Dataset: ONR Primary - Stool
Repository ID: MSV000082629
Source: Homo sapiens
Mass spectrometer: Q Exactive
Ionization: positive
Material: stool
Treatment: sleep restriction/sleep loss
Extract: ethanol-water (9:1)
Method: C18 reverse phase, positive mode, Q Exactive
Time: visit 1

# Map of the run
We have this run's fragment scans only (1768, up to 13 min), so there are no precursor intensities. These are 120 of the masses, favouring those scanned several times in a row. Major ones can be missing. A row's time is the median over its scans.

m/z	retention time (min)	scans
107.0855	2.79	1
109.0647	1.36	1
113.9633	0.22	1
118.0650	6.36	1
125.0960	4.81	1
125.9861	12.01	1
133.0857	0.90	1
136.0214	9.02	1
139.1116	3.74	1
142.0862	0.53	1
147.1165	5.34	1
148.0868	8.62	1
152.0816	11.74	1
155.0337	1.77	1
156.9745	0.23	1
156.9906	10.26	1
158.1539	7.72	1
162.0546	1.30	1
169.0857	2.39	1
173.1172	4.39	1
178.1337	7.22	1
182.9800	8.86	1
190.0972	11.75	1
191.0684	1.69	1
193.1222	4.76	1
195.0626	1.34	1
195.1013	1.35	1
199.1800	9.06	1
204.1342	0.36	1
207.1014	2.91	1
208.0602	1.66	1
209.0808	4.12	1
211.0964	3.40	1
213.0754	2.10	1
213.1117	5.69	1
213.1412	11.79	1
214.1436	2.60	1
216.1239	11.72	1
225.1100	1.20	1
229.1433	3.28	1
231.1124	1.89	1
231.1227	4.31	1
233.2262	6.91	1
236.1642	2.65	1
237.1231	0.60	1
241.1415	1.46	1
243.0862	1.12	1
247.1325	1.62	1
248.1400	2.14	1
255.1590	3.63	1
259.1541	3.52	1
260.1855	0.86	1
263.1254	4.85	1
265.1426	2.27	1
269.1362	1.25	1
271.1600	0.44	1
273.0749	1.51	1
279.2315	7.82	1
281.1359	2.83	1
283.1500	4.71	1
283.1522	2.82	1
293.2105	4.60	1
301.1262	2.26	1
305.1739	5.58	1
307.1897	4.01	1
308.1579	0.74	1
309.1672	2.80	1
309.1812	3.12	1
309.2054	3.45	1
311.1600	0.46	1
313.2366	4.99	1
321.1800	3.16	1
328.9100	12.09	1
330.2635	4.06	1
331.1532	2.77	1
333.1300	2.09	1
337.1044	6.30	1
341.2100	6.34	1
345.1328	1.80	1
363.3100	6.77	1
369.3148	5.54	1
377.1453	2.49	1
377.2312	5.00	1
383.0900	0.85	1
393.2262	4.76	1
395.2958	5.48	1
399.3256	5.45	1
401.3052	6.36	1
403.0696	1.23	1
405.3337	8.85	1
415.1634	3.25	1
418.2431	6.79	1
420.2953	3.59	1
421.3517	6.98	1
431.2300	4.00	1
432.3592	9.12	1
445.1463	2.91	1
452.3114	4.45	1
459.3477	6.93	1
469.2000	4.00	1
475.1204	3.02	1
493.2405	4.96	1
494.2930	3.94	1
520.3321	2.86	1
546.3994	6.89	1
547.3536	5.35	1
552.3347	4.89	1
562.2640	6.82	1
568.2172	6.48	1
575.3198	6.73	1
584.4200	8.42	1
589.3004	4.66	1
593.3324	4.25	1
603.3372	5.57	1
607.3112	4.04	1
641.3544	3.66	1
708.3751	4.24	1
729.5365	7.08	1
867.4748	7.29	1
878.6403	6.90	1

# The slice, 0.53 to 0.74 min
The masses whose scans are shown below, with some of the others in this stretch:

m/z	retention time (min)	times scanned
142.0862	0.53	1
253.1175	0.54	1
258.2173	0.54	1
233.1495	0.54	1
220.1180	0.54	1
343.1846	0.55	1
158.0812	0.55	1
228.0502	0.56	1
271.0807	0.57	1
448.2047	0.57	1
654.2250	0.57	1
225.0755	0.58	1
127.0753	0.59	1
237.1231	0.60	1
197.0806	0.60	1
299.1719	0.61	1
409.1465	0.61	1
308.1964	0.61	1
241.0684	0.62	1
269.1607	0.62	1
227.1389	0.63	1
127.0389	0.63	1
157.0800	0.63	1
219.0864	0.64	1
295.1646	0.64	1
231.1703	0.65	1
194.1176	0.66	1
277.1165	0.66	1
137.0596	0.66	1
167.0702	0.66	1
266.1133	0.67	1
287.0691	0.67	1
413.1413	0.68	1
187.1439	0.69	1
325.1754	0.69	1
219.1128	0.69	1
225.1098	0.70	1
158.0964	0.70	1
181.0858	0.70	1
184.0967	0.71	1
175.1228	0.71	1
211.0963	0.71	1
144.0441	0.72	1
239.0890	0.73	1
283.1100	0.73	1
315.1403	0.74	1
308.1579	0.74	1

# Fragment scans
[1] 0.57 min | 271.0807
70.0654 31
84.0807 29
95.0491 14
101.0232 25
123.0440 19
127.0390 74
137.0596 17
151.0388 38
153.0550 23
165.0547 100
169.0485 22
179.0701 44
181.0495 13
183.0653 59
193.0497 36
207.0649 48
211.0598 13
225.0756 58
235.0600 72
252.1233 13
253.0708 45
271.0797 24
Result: Precursor loses H2O to 253.0708, 2 H2O to 235.0600, CH2O2 to 225.0756, CH2O2 + H2O to 207.0649. Small ions: 153.0550 C8H9O3+, 127.0390 C6H7O3+, 123.0440 C7H7O2+, 101.0232 C4H5O3+, 95.0491 C6H7O+, 84.0807 C5H10N+, 70.0654 C4H8N+.

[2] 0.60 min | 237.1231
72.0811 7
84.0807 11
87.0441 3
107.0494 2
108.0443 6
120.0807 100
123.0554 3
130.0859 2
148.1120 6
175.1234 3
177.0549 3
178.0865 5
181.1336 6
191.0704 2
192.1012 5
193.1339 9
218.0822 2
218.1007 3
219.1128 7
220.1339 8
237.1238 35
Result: Likely formula C12H16N2O3 ([M+H]+, ion C12H17N2O3+). (p = 0.90).
Peaks:
72.0811 C4H10N+
84.0807 C5H10N+
108.0443 C6H6NO+
120.0807 C8H10N+
148.1120 C10H14N+ (C2H3NO3 lost)
178.0865 C10H12NO2+ (C2H5NO lost)
181.1336 C10H17N2O+ (C2O2 lost)
192.1012 C11H14NO2+ (CH3NO lost)
193.1339 C11H17N2O+ (CO2 lost)
219.1128 C12H15N2O2+ (H2O lost)
237.1238 C12H17N2O3+ (precursor)

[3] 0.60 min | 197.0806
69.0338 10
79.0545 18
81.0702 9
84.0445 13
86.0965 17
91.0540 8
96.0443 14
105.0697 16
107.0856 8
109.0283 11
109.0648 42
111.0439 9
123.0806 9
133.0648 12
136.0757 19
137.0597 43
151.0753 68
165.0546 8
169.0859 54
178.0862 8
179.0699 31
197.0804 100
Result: Formula only (level 4): C10H12O4, [M+H]+.
Peaks:
69.0338 C4H5O+
79.0545 C6H7+
81.0702 C6H9+
91.0540 C7H7+
105.0697 C8H9+ (C2H4O4 lost)
107.0856 C8H11+ (C2H2O4 lost)
109.0283 C6H5O2+ (C4H8O2 lost)
109.0648 C7H9O+ (C3H4O3 lost)
111.0439 C6H7O2+ (C4H6O2 lost)
123.0806 C8H11O+ (C2H2O3 lost)
133.0648 C9H9O+ (CH2O2 + H2O lost)
137.0597 C8H9O2+ (C2H4O2 lost)
151.0753 C9H11O2+ (CH2O2 lost)
165.0546 C9H9O3+ (CH4O lost)
169.0859 C9H13O3+ (CO lost)
179.0699 C10H11O3+ (H2O lost)
197.0804 C10H13O4+ (precursor)

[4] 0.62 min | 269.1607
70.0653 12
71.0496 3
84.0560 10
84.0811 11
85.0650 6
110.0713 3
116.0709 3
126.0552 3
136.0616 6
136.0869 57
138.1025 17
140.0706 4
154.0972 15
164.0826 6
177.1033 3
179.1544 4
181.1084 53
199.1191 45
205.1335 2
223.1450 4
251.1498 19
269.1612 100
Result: Likely formula C12H20N4O3 ([M+H]+, ion C12H21N4O3+). (p = 0.87). Class: Carboxylic acids and derivatives.
Peaks:
70.0653 C4H8N+
71.0496 C4H7O+
84.0560 C3H6N3+
84.0811 C5H10N+
85.0650 C5H9O+
110.0713 C5H8N3+
116.0709 C5H10NO2+
126.0552 C6H8NO2+
136.0869 C7H10N3+
138.1025 C7H12N3+
140.0706 C7H10NO2+
154.0972 C7H12N3O+
164.0826 C8H10N3O+
179.1544 C11H19N2+ (CH2N2O3 lost)
181.1084 C8H13N4O+ (C4H8O2 lost)
199.1191 C8H15N4O2+ (C4H6O lost)
251.1498 C12H19N4O2+ (H2O lost)
269.1612 C12H21N4O3+ (precursor)

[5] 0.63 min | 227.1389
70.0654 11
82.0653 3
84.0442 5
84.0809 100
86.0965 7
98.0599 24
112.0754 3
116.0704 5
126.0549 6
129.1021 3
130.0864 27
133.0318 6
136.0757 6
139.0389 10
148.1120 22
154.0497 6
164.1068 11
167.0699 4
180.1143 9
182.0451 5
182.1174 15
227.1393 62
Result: Likely formula C11H18N2O3 ([M+H]+, ion C11H19N2O3+). (p = 0.91). Class: Carboxylic acids and derivatives.
Possible structures for C11H18N2O3 [M+H]+ (probability):
2-amino-6-(pent-4-ynoylamino)hexanoic acid, C#CCCC(=O)NCCCCC(N)C(=O)O 0.45
N6-(1-Methylcycloprop-2-enecarboxamido)lysine (CpK), CC1(C(=O)NCCCCC(N)C(=O)O)C=C1 0.17
6-amino-2-(pent-2-ynoylamino)hexanoic acid, CCC#CC(=O)NC(CCCCN)C(=O)O 0.07
[(1R)-1-amino-5-(pent-4-ynoylamino)pentyl] formate, C#CCCC(=O)NCCCCC(N)OC=O 0.05
other 0.26
Peaks:
70.0654 C4H8N+
84.0442 C4H6NO+
84.0809 C5H10N+
86.0965 C5H12N+
98.0599 C5H8NO+
116.0704 C5H10NO2+
126.0549 C6H8NO2+
130.0864 C6H12NO2+ (C5H7NO lost)
136.0757 C8H10NO+ (C3H9NO2 lost)
139.0389 C7H7O3+ (C4H12N2 lost)
148.1120 C10H14N+ (CH5NO3 lost)
154.0497 C7H8NO3+ (C4H11N lost)
164.1068 C10H14NO+ (CH5NO2 lost)
167.0699 C9H11O3+ (C2H8N2 lost)
182.1174 C10H16NO2+ (CH3NO lost)
227.1393 C11H19N2O3+ (precursor)

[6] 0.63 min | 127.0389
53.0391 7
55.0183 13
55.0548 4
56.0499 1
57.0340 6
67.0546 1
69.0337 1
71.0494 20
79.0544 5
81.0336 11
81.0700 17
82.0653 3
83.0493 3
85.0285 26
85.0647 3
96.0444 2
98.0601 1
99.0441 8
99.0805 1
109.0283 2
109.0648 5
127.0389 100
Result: Ion formula C6H7O3+; adduct and structure open. May be an in-source fragment. (p = 1.00).
Peaks:
53.0391 C4H5+ (C2H2O3 lost)
55.0183 C3H3O+ (C3H4O2 lost)
55.0548 C4H7+ (C2O3 lost)
57.0340 C3H5O+ (C3H2O2 lost)
69.0337 C4H5O+ (C2H2O2 lost)
71.0494 C4H7O+ (C2O2 lost)
81.0336 C5H5O+ (CH2O2 lost)
83.0493 C5H7O+ (CO2 lost)
85.0285 C4H5O2+ (C2H2O lost)
99.0441 C5H7O2+ (CO lost)
109.0283 C6H5O2+ (H2O lost)
127.0389 C6H7O3+ (precursor)

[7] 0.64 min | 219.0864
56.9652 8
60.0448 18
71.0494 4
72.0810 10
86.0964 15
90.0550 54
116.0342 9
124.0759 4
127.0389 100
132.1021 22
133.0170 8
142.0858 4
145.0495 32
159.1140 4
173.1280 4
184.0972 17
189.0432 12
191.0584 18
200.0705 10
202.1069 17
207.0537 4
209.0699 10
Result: Small ions: 145.0495 C6H9O4+, 127.0389 C6H7O3+, 90.0550 C3H8NO2+, 72.0810 C4H10N+, 60.0448 C2H6NO+.

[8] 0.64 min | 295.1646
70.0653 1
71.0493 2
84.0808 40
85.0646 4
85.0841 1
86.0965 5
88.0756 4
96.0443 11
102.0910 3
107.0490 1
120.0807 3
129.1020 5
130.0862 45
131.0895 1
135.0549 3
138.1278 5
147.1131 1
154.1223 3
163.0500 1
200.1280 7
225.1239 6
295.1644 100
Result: Ion formula C15H23N2O4+; adduct and structure open. (p = 0.92). Class: Carboxylic acids and derivatives.
Peaks:
71.0493 C4H7O+
84.0808 C5H10N+
85.0646 C5H9O+
86.0965 C5H12N+
88.0756 C4H10NO+
96.0443 C5H6NO+
102.0910 C5H12NO+
120.0807 C8H10N+
129.1020 C6H13N2O+
130.0862 C6H12NO2+
135.0549 C7H7N2O+
138.1278 C9H16N+
154.1223 C9H16NO+
200.1280 C10H18NO3+ (C5H5NO lost)
225.1239 C11H17N2O3+ (C4H6O lost)
295.1644 C15H23N2O4+ (precursor)

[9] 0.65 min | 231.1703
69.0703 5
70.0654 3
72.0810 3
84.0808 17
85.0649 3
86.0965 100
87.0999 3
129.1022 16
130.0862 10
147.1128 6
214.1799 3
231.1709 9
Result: Likely formula C11H22N2O3 ([M+H]+, ion C11H23N2O3+). (p = 1.00). Class: Carboxylic acids and derivatives.
Peaks:
69.0703 C5H9+
84.0808 C5H10N+
86.0965 C5H12N+
129.1022 C6H13N2O+
130.0862 C6H12NO2+
147.1128 C6H15N2O2+ (C5H8O lost)
231.1709 C11H23N2O3+ (precursor)

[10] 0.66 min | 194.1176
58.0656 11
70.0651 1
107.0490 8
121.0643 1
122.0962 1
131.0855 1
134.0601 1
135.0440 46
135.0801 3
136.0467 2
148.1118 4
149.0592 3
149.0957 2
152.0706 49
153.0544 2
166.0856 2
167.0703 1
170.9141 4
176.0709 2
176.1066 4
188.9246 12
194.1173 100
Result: Ion formula C11H16NO2+; adduct and structure open. (p = 1.00).
Possible structures for C11H17NO3 [M+H-H2O]+ (probability):
isoproterenol, CC(C)NCC(O)c1ccc(O)c(O)c1 0.20
other 0.80
Peaks:
58.0656 C3H8N+
107.0490 C7H7O+ (C4H9NO lost)
135.0440 C8H7O2+ (C3H9N lost)
135.0801 C9H11O+ (C2H5NO lost)
148.1118 C10H14N+ (CH2O2 lost)
149.0592 C9H9O2+ (C2H7N lost)
152.0706 C8H10NO2+ (C3H6 lost)
176.1066 C11H14NO+ (H2O lost)
194.1173 C11H16NO2+ (precursor)

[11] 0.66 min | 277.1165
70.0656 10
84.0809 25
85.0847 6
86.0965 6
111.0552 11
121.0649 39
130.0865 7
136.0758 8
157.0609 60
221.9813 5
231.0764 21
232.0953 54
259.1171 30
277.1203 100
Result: Precursor loses CH3NO to 232.0953. Small ions: 157.0609 C6H9N2O3+, 136.0758 C8H10NO+, 130.0865 C6H12NO2+, 121.0649 C8H9O+, 111.0552 C5H7N2O+, 86.0965 C5H12N+, 84.0809 C5H10N+, 70.0656 C4H8N+.

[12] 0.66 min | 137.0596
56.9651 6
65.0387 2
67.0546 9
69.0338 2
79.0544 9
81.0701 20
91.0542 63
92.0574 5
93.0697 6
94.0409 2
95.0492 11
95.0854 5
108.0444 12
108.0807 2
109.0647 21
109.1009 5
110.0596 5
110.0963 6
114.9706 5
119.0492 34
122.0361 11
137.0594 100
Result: Ion formula C8H9O2+; adduct and structure open. (p = 1.00).
Peaks:
67.0546 C5H7+ (C3H2O2 lost)
79.0544 C6H7+ (C2H2O2 lost)
81.0701 C6H9+ (C2O2 lost)
91.0542 C7H7+ (CH2O2 lost)
93.0697 C7H9+ (CO2 lost)
95.0492 C6H7O+ (C2H2O lost)
109.0647 C7H9O+ (CO lost)
119.0492 C8H7O+ (H2O lost)
122.0361 C7H6O2+•
137.0594 C8H9O2+ (precursor)

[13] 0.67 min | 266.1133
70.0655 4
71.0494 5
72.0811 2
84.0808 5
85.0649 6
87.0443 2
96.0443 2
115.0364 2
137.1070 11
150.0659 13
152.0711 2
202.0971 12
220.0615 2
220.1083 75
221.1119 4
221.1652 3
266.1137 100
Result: Likely formula C12H15N3O4 ([M+H]+, ion C12H16N3O4+). (p = 0.71). Class: Carboxylic acids and derivatives.
Possible structures for C12H15N3O4 [M+H]+ (probability):
O=C(O)C(Cc1cnc[nH]1)NCc1ccc(CO)o1 0.27
O=C(O)C1Cc2nc[nH]c2CN1C(=O)C1CCCO1 0.06
CC1(C)CC(=O)N(C(Cc2cnc[nH]2)C(=O)O)C1=O 0.05
other 0.62
Peaks:
70.0655 C4H8N+
71.0494 C4H7O+
84.0808 C5H10N+
85.0649 C5H9O+
137.1070 C8H13N2+
150.0659 C7H8N3O+
202.0971 C11H12N3O+ (CH2O2 + H2O lost)
220.1083 C11H14N3O2+ (CH2O2 lost)
266.1137 C12H16N3O4+ (precursor)

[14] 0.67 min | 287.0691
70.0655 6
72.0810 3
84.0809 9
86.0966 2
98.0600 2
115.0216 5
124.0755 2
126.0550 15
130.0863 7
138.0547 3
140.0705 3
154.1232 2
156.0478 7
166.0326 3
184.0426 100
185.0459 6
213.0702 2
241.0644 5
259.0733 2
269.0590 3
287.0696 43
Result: Ion formula C11H15N2O5S+; adduct and structure open. (p = 0.99).
Peaks:
70.0655 C4H8N+
84.0809 C5H10N+
115.0216 C5H7OS+
126.0550 C6H8NO2+
130.0863 C6H12NO2+
156.0478 C7H10NOS+
184.0426 C8H10NO2S+
241.0644 C10H13N2O3S+ (CH2O2 lost)
287.0696 C11H15N2O5S+ (precursor)

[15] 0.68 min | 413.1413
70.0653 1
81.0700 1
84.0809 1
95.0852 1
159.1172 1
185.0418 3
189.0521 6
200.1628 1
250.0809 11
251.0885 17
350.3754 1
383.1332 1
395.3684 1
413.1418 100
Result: Tentatively COc1cc(CC(O)CO)cc(OC)c1OC1OC(CO)C(O)C(O)C1O or a related isomer (C17H26O10, [M+Na]+). (p = 0.62).
Peaks:
159.1172 C12H15+
185.0418 C6H10NaO5+
189.0521 C9H10NaO3+
250.0809 C11H15NaO5+•
251.0885 C11H16NaO5+
413.1418 C17H26NaO10+ (precursor)

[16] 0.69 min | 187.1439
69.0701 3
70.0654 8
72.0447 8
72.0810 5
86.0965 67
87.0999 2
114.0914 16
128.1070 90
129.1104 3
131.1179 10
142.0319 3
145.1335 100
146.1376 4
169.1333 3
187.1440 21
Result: Neutral formula C9H18N2O2 ([M+H]+); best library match N-(5-acetamidopentyl)acetamide, SMILES CC(=O)NCCCCCNC(C)=O. Class: Carboxylic acids and derivatives.
Peaks:
69.0701 C5H9+
72.0447 C3H6NO+
72.0810 C4H10N+
86.0965 C5H12N+
114.0914 C6H12NO+ (C3H7NO lost)
128.1070 C7H14NO+ (C2H5NO lost)
131.1179 C6H15N2O+ (C3H4O lost)
145.1335 C7H17N2O+ (C2H2O lost)
169.1333 C9H17N2O+ (H2O lost)
187.1440 C9H19N2O2+ (precursor)

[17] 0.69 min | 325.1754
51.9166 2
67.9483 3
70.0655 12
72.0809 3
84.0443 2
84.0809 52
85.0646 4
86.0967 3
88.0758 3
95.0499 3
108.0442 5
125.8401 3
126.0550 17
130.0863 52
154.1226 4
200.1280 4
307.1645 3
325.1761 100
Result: Ion formula probably C16H25N2O5+. (p = 0.86).
Peaks:
70.0655 C4H8N+
72.0809 C4H10N+
84.0443 C4H6NO+
84.0809 C5H10N+
85.0646 C5H9O+
86.0967 C5H12N+
88.0758 C4H10NO+
95.0499 C6H7O+
108.0442 C6H6NO+
126.0550 C6H8NO2+
130.0863 C6H12NO2+
154.1226 C9H16NO+
200.1280 C10H18NO3+
307.1645 C16H23N2O4+ (H2O lost)
325.1761 C16H25N2O5+ (precursor)

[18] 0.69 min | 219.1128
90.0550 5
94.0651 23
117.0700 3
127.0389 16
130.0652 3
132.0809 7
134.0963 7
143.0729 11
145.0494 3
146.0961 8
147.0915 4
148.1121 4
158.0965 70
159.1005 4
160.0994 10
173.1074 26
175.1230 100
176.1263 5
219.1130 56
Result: Ion formula C12H15N2O2+; adduct and structure open. (p = 0.99).
Peaks:
90.0550 C3H8NO2+
94.0651 C6H8N+
132.0809 C9H10N+ (C3H5NO2 lost)
134.0963 C9H12N+ (C3H3NO2 lost)
143.0729 C10H9N+•
146.0961 C10H12N+ (C2H3NO2 lost)
147.0915 C9H11N2+ (C3H4O2 lost)
148.1121 C10H14N+ (C2HNO2 lost)
158.0965 C11H12N+ (CH3NO2 lost)
173.1074 C11H13N2+ (CH2O2 lost)
175.1230 C11H15N2+ (CO2 lost)
219.1130 C12H15N2O2+ (precursor)

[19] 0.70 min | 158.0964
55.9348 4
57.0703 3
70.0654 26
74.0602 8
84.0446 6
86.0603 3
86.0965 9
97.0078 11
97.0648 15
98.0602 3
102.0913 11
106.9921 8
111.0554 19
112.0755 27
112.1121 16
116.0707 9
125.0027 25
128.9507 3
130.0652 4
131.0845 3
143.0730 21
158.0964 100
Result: Ion formula C11H12N+; adduct and structure open. May be an in-source fragment.

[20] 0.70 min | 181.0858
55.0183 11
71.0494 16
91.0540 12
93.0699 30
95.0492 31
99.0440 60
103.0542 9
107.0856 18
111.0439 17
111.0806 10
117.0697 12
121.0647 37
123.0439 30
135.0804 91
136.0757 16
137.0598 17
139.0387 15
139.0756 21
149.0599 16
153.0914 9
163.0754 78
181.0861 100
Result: Likely formula C10H12O3 ([M+H]+, ion C10H13O3+). (p = 0.73).
Peaks:
55.0183 C3H3O+
71.0494 C4H7O+
91.0540 C7H7+ (C3H6O3 lost)
93.0699 C7H9+ (C3H4O3 lost)
95.0492 C6H7O+ (C4H6O2 lost)
99.0440 C5H7O2+ (C5H6O lost)
103.0542 C8H7+ (C2H6O3 lost)
107.0856 C8H11+ (C2H2O3 lost)
111.0439 C6H7O2+ (C4H6O lost)
111.0806 C7H11O+ (C3H2O2 lost)
117.0697 C9H9+ (CH2O2 + H2O lost)
121.0647 C8H9O+ (C2H4O2 lost)
123.0439 C7H7O2+ (C3H6O lost)
135.0804 C9H11O+ (CH2O2 lost)
137.0598 C8H9O2+ (C2H4O lost)
139.0387 C7H7O3+ (C3H6 lost)
139.0756 C8H11O2+ (C2H2O lost)
149.0599 C9H9O2+ (CH4O lost)
153.0914 C9H13O2+ (CO lost)
163.0754 C10H11O2+ (H2O lost)
181.0861 C10H13O3+ (precursor)

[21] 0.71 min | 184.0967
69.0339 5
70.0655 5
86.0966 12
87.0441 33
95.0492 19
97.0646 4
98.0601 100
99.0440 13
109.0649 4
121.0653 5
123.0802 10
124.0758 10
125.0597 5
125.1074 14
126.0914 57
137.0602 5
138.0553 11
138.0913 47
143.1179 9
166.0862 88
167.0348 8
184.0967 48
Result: Ion formula C9H14NO3+; adduct and structure open. (p = 0.99).
Possible structures for C9H13NO3 [M+H]+ (probability):
4-(pent-4-ynoylamino)butanoic acid, C#CCCC(=O)NCCCC(=O)O 0.11
other 0.89
Peaks:
69.0339 C4H5O+
70.0655 C4H8N+
86.0966 C5H12N+ (C4H2O3 lost)
87.0441 C4H7O2+ (C5H7NO lost)
95.0492 C6H7O+ (C3H7NO2 lost)
97.0646 C6H9O+ (C3H5NO2 lost)
98.0601 C5H8NO+ (C4H6O2 lost)
99.0440 C5H7O2+ (C4H7NO lost)
109.0649 C7H9O+ (C2H5NO2 lost)
121.0653 C8H9O+ (CH5NO2 lost)
123.0802 C8H11O+ (CH3NO2 lost)
124.0758 C7H10NO+ (C2H4O2 lost)
125.0597 C7H9O2+ (C2H5NO lost)
126.0914 C7H12NO+ (C2H2O2 lost)
137.0602 C8H9O2+ (CH5NO lost)
138.0553 C7H8NO2+ (C2H6O lost)
138.0913 C8H12NO+ (CH2O2 lost)
166.0862 C9H12NO2+ (H2O lost)
184.0967 C9H14NO3+ (precursor)

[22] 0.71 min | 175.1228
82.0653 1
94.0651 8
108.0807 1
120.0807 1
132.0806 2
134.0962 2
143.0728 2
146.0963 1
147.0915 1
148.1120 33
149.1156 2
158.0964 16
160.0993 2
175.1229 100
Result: Ion formula C11H15N2+; adduct and structure open. (p = 0.97).
Peaks:
94.0651 C6H8N+ (C5H7N lost)
120.0807 C8H10N+ (C3H5N lost)
132.0806 C9H10N+ (C2H5N lost)
134.0962 C9H12N+ (C2H3N lost)
146.0963 C10H12N+ (CH3N lost)
148.1120 C10H14N+ (HCN lost)
158.0964 C11H12N+ (NH3 lost)
175.1229 C11H15N2+ (precursor)

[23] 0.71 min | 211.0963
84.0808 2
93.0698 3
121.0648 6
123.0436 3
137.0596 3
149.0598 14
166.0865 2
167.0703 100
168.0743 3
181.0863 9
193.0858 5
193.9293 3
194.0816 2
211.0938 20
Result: Ion formula C11H15O4+; adduct and structure open. A better scan would help confirm this. (p = 0.98).
Peaks:
121.0648 C8H9O+ (C3H6O3 lost)
149.0598 C9H9O2+ (C2H6O2 lost)
167.0703 C9H11O3+ (C2H4O lost)
181.0863 C10H13O3+ (CH2O lost)
193.0858 C11H13O3+ (H2O lost)

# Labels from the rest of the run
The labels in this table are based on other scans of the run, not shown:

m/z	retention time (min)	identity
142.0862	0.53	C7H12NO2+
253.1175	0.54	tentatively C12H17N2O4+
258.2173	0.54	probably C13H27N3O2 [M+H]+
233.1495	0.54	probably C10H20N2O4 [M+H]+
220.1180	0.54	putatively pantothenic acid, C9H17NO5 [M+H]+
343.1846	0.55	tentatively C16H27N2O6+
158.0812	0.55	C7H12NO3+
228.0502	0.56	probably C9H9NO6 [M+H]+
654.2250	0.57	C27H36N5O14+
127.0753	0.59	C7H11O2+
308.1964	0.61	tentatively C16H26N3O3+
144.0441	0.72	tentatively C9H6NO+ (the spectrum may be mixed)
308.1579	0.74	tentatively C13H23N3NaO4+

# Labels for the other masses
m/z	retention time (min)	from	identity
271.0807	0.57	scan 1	not assigned
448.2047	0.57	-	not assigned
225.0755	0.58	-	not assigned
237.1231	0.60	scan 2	probably C12H16N2O3 [M+H]+
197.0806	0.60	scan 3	probably C10H12O4 [M+H]+
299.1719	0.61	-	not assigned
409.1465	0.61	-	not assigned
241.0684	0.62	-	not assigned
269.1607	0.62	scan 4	probably C12H20N4O3 [M+H]+
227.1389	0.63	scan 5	probably C11H18N2O3 [M+H]+
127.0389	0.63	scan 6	C6H7O3+
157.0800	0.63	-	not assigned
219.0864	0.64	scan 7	not assigned
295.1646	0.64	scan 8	C15H23N2O4+
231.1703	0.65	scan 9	probably C11H22N2O3 [M+H]+
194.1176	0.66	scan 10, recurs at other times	C11H16NO2+ (perhaps background, or a peak's tail)
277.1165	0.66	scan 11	not assigned
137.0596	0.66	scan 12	C8H9O2+
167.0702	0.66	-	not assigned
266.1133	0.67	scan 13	probably C12H15N3O4 [M+H]+
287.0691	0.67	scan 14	C11H15N2O5S+
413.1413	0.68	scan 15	tentatively COc1cc(CC(O)CO)cc(OC)c1OC1OC(CO)C(O)C(O)C1O or an isomer, C17H26O10 [M+Na]+
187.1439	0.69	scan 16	putatively N-(5-acetamidopentyl)acetamide, C9H18N2O2 [M+H]+
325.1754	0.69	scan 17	tentatively C16H25N2O5+
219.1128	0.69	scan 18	C12H15N2O2+
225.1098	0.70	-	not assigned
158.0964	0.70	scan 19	probably C11H12N+
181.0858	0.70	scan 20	probably C10H12O3 [M+H]+
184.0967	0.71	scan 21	C9H14NO3+
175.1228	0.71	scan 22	C11H15N2+
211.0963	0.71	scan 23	probably C11H15O4+
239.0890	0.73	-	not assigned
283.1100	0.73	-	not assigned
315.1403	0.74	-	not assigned